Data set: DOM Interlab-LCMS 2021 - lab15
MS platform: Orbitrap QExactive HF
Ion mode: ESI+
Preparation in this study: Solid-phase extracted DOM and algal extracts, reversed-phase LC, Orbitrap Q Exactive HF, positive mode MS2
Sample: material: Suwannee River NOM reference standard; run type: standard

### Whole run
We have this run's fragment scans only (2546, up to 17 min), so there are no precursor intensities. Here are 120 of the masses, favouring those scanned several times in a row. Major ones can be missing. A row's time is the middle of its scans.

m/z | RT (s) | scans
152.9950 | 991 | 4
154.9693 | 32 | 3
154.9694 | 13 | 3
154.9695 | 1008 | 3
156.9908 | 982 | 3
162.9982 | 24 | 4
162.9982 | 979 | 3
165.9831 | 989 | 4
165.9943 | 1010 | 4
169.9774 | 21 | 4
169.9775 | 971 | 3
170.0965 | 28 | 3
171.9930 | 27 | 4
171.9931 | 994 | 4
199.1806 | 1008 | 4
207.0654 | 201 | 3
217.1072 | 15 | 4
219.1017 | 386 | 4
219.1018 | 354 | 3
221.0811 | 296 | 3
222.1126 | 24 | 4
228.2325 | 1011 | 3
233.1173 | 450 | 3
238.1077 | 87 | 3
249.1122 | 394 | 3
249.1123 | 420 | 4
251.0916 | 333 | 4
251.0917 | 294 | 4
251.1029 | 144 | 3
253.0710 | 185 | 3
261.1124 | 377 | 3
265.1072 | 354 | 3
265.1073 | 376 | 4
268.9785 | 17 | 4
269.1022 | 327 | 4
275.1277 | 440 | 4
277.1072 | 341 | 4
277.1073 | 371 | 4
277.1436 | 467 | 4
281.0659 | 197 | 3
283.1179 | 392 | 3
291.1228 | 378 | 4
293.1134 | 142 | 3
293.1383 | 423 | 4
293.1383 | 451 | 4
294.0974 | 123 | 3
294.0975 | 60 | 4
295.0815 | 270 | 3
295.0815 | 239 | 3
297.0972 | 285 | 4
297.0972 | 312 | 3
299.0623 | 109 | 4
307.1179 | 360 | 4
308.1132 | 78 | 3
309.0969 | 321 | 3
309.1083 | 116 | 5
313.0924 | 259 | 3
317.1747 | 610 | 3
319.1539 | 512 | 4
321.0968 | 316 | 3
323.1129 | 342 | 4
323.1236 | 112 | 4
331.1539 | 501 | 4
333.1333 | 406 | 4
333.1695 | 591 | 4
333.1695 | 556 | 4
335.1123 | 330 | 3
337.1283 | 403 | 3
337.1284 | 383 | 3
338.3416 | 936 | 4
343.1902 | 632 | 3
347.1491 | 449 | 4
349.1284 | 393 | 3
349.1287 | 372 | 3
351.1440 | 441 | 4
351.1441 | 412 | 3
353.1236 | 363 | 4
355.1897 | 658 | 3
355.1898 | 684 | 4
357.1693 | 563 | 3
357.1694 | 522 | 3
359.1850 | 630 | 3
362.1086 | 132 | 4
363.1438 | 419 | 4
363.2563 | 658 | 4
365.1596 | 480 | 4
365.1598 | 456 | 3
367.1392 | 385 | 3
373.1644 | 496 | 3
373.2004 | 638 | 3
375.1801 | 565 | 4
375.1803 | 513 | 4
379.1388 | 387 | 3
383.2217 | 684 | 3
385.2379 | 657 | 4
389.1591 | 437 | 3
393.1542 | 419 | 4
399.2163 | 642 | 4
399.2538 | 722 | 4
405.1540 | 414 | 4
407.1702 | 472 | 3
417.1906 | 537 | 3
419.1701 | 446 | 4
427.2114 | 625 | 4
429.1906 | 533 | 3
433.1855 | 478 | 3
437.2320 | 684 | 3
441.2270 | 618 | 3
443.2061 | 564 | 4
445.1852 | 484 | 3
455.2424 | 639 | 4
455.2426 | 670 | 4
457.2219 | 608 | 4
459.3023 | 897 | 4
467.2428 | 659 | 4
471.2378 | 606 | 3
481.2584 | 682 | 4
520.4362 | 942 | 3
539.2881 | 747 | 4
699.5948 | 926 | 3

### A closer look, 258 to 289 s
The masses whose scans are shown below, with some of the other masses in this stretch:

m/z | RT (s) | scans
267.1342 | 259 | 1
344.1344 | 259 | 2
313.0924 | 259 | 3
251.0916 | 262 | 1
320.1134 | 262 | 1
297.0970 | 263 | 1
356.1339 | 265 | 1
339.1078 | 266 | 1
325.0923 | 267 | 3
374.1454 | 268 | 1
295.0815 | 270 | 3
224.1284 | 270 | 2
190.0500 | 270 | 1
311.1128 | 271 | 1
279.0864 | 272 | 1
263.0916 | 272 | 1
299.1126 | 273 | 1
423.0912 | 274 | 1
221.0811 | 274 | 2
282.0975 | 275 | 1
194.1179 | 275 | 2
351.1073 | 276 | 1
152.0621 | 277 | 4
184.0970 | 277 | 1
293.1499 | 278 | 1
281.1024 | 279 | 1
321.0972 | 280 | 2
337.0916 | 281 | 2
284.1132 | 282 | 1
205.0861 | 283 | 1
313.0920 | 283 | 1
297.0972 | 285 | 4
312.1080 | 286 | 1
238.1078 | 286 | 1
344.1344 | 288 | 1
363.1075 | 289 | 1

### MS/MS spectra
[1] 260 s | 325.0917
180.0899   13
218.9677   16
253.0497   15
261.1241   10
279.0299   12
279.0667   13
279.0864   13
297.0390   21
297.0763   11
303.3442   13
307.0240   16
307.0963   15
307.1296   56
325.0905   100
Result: Precursor loses CH2O2 to 279.0864. No formula scored well. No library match.

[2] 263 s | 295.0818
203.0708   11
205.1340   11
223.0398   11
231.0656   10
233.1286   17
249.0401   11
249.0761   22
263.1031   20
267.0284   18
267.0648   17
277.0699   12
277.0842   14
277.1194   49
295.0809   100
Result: Tentative composition C14H15O7+.

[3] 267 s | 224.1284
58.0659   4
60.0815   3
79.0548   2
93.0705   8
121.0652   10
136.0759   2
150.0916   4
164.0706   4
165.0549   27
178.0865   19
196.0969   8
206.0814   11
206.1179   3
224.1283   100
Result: Ion formula C12H18NO3+; adduct and structure open.
Peaks: 224.1283: C12H18NO3+ precursor | 206.1179: C12H16NO2+ (loss of H2O) | 196.0969: C10H14NO3+ (loss of C2H4) | 178.0865: C10H12NO2+ (loss of C2H6O) | 165.0549: C9H9O3+ (loss of C3H9N) | 164.0706: C9H10NO2+ (loss of C3H8O) | 150.0916: C9H12NO+ (loss of C3H6O2) | 136.0759: C8H10NO+ (loss of C4H8O2) | 121.0652: C8H9O+ | 93.0705: C7H9+ | 79.0548: C6H7+ | 60.0815: C3H10N+ | 58.0659: C3H8N+

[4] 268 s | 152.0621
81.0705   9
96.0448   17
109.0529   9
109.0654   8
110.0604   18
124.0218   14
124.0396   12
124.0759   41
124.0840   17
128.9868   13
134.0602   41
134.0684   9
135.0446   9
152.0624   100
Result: No formula scored well. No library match.

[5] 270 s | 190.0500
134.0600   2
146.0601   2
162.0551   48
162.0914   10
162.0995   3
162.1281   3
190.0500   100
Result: Tentative composition C10H8NO3+. This spectrum alone may not be enough to confirm it.
Chance of each structure for C10H7NO3 [M+H]+: Kynurenic acid, O=C(O)c1cc(=O)c2ccccc2[nH]1: 20% | 8-hydroxy-2-quinolinecarboxylic acid, O=C(O)c1ccc2cccc(O)c2n1: 4% | other: 76%
Peaks: 190.0500: C10H8NO3+ precursor | 162.0551: C9H8NO2+ (loss of CO) | 146.0601: C9H8NO+ (loss of CO2) | 134.0600: C8H8NO+ (loss of C2O2)

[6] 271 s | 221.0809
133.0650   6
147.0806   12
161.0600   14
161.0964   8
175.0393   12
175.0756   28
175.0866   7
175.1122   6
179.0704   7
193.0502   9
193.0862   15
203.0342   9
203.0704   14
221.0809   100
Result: Ion formula C12H13O4+; adduct and structure open.
Peaks: 221.0809: C12H13O4+ precursor | 203.0704: C12H11O3+ (loss of H2O) | 193.0862: C11H13O3+ (loss of CO) | 193.0502: C10H9O4+ (loss of C2H4) | 179.0704: C10H11O3+ (loss of C2H2O) | 175.0756: C11H11O2+ (loss of CH2O2) | 175.0393: C10H7O3+ (loss of C2H6O) | 161.0600: C10H9O2+ (loss of C2H4O2) | 147.0806: C10H11O+ (loss of C2H2O3) | 133.0650: C9H9O+ (loss of C3H4O3)

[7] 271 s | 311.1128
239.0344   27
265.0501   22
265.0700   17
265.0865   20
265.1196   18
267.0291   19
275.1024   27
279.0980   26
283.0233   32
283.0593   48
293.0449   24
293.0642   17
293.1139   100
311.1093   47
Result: Tentative composition C15H19O7+. This spectrum alone may not be enough to confirm it.

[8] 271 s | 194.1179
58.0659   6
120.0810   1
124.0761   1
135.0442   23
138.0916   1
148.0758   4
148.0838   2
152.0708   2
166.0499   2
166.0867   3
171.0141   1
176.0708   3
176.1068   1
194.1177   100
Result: Likely formula C11H15NO2 ([M+H]+, ion C11H16NO2+).
Peaks: 194.1177: C11H16NO2+ precursor | 176.1068: C11H14NO+ (loss of H2O) | 166.0867: C9H12NO2+ (loss of C2H4) | 152.0708: C8H10NO2+ (loss of C3H6) | 148.0758: C9H10NO+ (loss of C2H6O) | 138.0916: C8H12NO+ (loss of C3H4O) | 135.0442: C8H7O2+ (loss of C3H9N) | 124.0761: C7H10NO+ (loss of C4H6O) | 120.0810: C8H10N+ (loss of C3H6O2) | 58.0659: C3H8N+

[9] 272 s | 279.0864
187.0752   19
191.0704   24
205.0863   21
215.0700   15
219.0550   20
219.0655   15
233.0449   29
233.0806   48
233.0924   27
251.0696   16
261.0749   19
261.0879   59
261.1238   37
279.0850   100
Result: Tentative composition C14H15O6+. This spectrum alone may not be enough to confirm it.

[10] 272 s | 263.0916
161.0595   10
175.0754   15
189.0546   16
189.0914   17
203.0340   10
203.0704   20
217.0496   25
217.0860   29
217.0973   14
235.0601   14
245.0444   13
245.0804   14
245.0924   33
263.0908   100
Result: Precursor loses CH2O2 to 217.0860, C2H6O to 217.0496, C2H4O2 to 203.0704, C2H2O3 to 189.0914. No formula scored well. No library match.

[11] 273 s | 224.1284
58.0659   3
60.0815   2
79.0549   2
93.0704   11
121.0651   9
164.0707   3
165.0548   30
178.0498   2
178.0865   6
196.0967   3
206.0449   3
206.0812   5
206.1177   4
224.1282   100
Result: Ion formula C12H18NO3+; adduct and structure open.
Peaks: 224.1282: C12H18NO3+ precursor | 206.1177: C12H16NO2+ (loss of H2O) | 196.0967: C10H14NO3+ (loss of C2H4) | 178.0865: C10H12NO2+ (loss of C2H6O) | 165.0548: C9H9O3+ (loss of C3H9N) | 164.0707: C9H10NO2+ (loss of C3H8O) | 121.0651: C8H9O+ | 93.0704: C7H9+ | 79.0549: C6H7+ | 60.0815: C3H10N+ | 58.0659: C3H8N+

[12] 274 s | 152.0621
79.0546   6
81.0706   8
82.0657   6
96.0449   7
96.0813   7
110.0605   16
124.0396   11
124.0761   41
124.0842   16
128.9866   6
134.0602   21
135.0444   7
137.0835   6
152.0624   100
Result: No formula scored well. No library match.

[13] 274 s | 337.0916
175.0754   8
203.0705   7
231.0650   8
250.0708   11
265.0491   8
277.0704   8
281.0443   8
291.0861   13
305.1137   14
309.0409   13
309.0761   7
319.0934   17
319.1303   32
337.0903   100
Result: No formula scored well. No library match.

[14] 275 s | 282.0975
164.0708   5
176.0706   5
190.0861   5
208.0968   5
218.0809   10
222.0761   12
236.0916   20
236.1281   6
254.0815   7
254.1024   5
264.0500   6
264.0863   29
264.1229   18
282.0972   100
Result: Likely formula C13H15NO6 ([M+H]+, ion C13H16NO6+).

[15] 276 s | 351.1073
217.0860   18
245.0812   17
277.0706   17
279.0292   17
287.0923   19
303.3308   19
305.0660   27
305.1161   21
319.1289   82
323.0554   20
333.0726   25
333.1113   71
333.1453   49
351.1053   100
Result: Precursor loses C2H6O to 305.0660, CH2O2 + H2O to 287.0923. No formula scored well. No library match.

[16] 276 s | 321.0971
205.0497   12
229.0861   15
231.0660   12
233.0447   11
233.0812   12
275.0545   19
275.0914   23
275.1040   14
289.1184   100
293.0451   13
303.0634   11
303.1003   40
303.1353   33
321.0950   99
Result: Tentative composition C16H17O7+.

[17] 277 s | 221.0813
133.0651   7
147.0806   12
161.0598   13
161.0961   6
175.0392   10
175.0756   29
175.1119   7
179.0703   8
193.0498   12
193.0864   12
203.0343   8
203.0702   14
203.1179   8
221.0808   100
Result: Ion formula C12H13O4+; adduct and structure open.
Peaks: 221.0808: C12H13O4+ precursor | 203.0702: C12H11O3+ (loss of H2O) | 193.0864: C11H13O3+ (loss of CO) | 193.0498: C10H9O4+ (loss of C2H4) | 179.0703: C10H11O3+ (loss of C2H2O) | 175.0756: C11H11O2+ (loss of CH2O2) | 175.0392: C10H7O3+ (loss of C2H6O) | 161.0598: C10H9O2+ (loss of C2H4O2) | 147.0806: C10H11O+ (loss of C2H2O3) | 133.0651: C9H9O+ (loss of C3H4O3)

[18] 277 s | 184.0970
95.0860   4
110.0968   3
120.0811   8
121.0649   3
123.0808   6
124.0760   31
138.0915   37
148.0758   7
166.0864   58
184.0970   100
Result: Ion formula C9H14NO3+; adduct and structure open.
Peaks: 184.0970: C9H14NO3+ precursor | 166.0864: C9H12NO2+ (loss of H2O) | 148.0758: C9H10NO+ (loss of 2 H2O) | 138.0915: C8H12NO+ (loss of CH2O2) | 124.0760: C7H10NO+ (loss of C2H4O2) | 123.0808: C8H11O+ (loss of CH3NO2) | 121.0649: C8H9O+ (loss of CH5NO2) | 120.0811: C8H10N+ (loss of CH2O2 + H2O) | 110.0968: C7H12N+ (loss of C2H2O3) | 95.0860: C7H11+ (loss of C2H3NO3)

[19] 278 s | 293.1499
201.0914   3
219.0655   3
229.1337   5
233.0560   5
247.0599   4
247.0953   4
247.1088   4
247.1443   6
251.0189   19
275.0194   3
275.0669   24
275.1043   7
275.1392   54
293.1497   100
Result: Tentative composition C15H21N2O4+.
Peaks: 293.1497: C15H21N2O4+ precursor | 275.1392: C15H19N2O3+ (loss of H2O) | 247.1443: C14H19N2O2+ (loss of CH2O2) | 247.1088: C13H15N2O3+ (loss of C2H6O) | 229.1337: C14H17N2O+ (loss of CH2O2 + H2O) | 219.0655: C12H11O4+ (loss of C3H10N2) | 201.0914: C13H13O2+ (loss of C2H8N2O2)

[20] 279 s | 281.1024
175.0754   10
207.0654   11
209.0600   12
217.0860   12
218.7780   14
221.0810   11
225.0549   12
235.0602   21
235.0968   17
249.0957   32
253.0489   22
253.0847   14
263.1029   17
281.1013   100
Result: Precursor loses CH2O2 to 235.0968, C2H4O2 to 221.0810. No formula scored well. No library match.

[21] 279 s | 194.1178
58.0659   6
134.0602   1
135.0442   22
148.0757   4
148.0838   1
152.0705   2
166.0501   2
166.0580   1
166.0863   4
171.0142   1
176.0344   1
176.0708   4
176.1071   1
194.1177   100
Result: Likely formula C11H15NO2 ([M+H]+, ion C11H16NO2+).
Peaks: 194.1177: C11H16NO2+ precursor | 176.1071: C11H14NO+ (loss of H2O) | 166.0863: C9H12NO2+ (loss of C2H4) | 152.0705: C8H10NO2+ (loss of C3H6) | 148.0757: C9H10NO+ (loss of C2H6O) | 135.0442: C8H7O2+ (loss of C3H9N) | 134.0602: C8H8NO+ (loss of C3H8O) | 58.0659: C3H8N+

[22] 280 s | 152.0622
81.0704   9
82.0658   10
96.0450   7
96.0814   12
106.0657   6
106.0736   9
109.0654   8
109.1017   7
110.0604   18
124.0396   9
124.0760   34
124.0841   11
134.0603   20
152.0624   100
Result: No formula scored well. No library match.

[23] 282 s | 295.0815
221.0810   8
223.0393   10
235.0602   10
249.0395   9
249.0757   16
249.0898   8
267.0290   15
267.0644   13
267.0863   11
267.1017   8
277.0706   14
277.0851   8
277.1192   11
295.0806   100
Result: Precursor loses C2H4O2 to 235.0602, C2H2O3 to 221.0810. No formula scored well. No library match.

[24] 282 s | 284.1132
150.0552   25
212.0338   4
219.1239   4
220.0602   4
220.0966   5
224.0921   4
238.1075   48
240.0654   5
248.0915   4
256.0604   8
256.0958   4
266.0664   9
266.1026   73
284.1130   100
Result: Likely formula C13H17NO6 ([M+H]+, ion C13H18NO6+).
Chance of each structure for C13H17NO6 [M+H]+: CC(O)C(NC(Cc1ccc(O)cc1)C(=O)O)C(=O)O: 7% | CCC(NC(Cc1ccc(O)c(O)c1)C(=O)O)C(=O)O: 5% | other: 88%
Peaks: 284.1130: C13H18NO6+ precursor | 266.1026: C13H16NO5+ (loss of H2O) | 238.1075: C12H16NO4+ (loss of CH2O2) | 224.0921: C11H14NO4+ (loss of C2H4O2) | 150.0552: C8H8NO2+

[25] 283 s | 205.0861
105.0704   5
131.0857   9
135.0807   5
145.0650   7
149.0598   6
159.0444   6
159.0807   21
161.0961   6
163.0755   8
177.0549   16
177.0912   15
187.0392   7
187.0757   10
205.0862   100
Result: Ion formula C12H13O3+; adduct and structure open. May be an in-source fragment.
Peaks: 205.0862: C12H13O3+ precursor | 187.0757: C12H11O2+ (loss of H2O) | 177.0912: C11H13O2+ (loss of CO) | 177.0549: C10H9O3+ (loss of C2H4) | 163.0755: C10H11O2+ (loss of C2H2O) | 161.0961: C11H13O+ (loss of CO2) | 159.0807: C11H11O+ (loss of CH2O2) | 159.0444: C10H7O2+ (loss of C2H6O) | 149.0598: C9H9O2+ (loss of C3H4O) | 145.0650: C10H9O+ (loss of C2H4O2) | 135.0807: C9H11O+ (loss of C3H2O2) | 131.0857: C10H11+ (loss of C2H2O3) | 105.0704: C8H9+

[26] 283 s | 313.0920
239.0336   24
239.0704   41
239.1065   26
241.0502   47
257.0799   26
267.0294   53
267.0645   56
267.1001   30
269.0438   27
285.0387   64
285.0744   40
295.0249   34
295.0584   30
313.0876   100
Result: Tentative composition C14H17O8+. This ion alone may not settle the call.

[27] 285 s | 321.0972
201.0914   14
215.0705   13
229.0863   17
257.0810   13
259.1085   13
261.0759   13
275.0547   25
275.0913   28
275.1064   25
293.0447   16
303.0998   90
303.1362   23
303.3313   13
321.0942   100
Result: Ion formula C16H17O7+; adduct and structure open.

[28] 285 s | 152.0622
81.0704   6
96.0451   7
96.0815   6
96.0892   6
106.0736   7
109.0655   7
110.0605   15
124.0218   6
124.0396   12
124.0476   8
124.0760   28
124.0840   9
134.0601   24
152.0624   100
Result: No formula scored well. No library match.

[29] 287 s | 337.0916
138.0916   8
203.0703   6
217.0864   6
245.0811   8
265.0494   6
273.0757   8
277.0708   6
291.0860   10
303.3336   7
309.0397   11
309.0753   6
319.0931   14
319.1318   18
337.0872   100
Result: Precursor loses C2H4O2 to 277.0708, CH2O2 + H2O to 273.0757. No formula scored well. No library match.

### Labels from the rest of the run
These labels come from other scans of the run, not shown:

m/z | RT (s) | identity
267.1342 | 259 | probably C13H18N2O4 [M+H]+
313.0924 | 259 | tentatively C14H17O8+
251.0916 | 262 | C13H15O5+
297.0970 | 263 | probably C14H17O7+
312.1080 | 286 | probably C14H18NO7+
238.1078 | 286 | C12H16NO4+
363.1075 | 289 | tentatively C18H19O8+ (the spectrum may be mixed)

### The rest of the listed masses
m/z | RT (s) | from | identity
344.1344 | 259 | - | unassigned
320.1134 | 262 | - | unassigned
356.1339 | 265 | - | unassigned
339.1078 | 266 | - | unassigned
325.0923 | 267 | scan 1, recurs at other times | unassigned (perhaps background, or a peak's tail)
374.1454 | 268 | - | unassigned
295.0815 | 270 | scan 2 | tentatively C14H15O7+
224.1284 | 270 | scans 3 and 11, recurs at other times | C12H18NO3+ (perhaps background, or a peak's tail)
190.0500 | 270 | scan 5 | tentatively C10H8NO3+
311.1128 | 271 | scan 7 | tentatively C15H19O7+
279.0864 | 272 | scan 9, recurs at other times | tentatively C14H15O6+ (perhaps background, or a peak's tail)
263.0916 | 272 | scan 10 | unassigned
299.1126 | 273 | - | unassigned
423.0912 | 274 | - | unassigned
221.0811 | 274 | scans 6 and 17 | C12H13O4+
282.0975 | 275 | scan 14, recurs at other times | probably C13H15NO6 [M+H]+ (perhaps background, or a peak's tail)
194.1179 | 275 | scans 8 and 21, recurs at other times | probably C11H15NO2 [M+H]+ (perhaps background, or a peak's tail)
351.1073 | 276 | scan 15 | unassigned
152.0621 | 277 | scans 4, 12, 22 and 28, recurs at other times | unassigned (perhaps background, or a peak's tail)
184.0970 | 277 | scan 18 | C9H14NO3+
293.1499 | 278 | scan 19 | tentatively C15H21N2O4+
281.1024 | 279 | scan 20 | unassigned
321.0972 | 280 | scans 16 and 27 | tentatively C16H17O7+
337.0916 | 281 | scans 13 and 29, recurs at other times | unassigned (perhaps background, or a peak's tail)
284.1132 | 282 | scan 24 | probably C13H17NO6 [M+H]+
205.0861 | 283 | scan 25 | C12H13O3+
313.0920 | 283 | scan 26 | tentatively C14H17O8+
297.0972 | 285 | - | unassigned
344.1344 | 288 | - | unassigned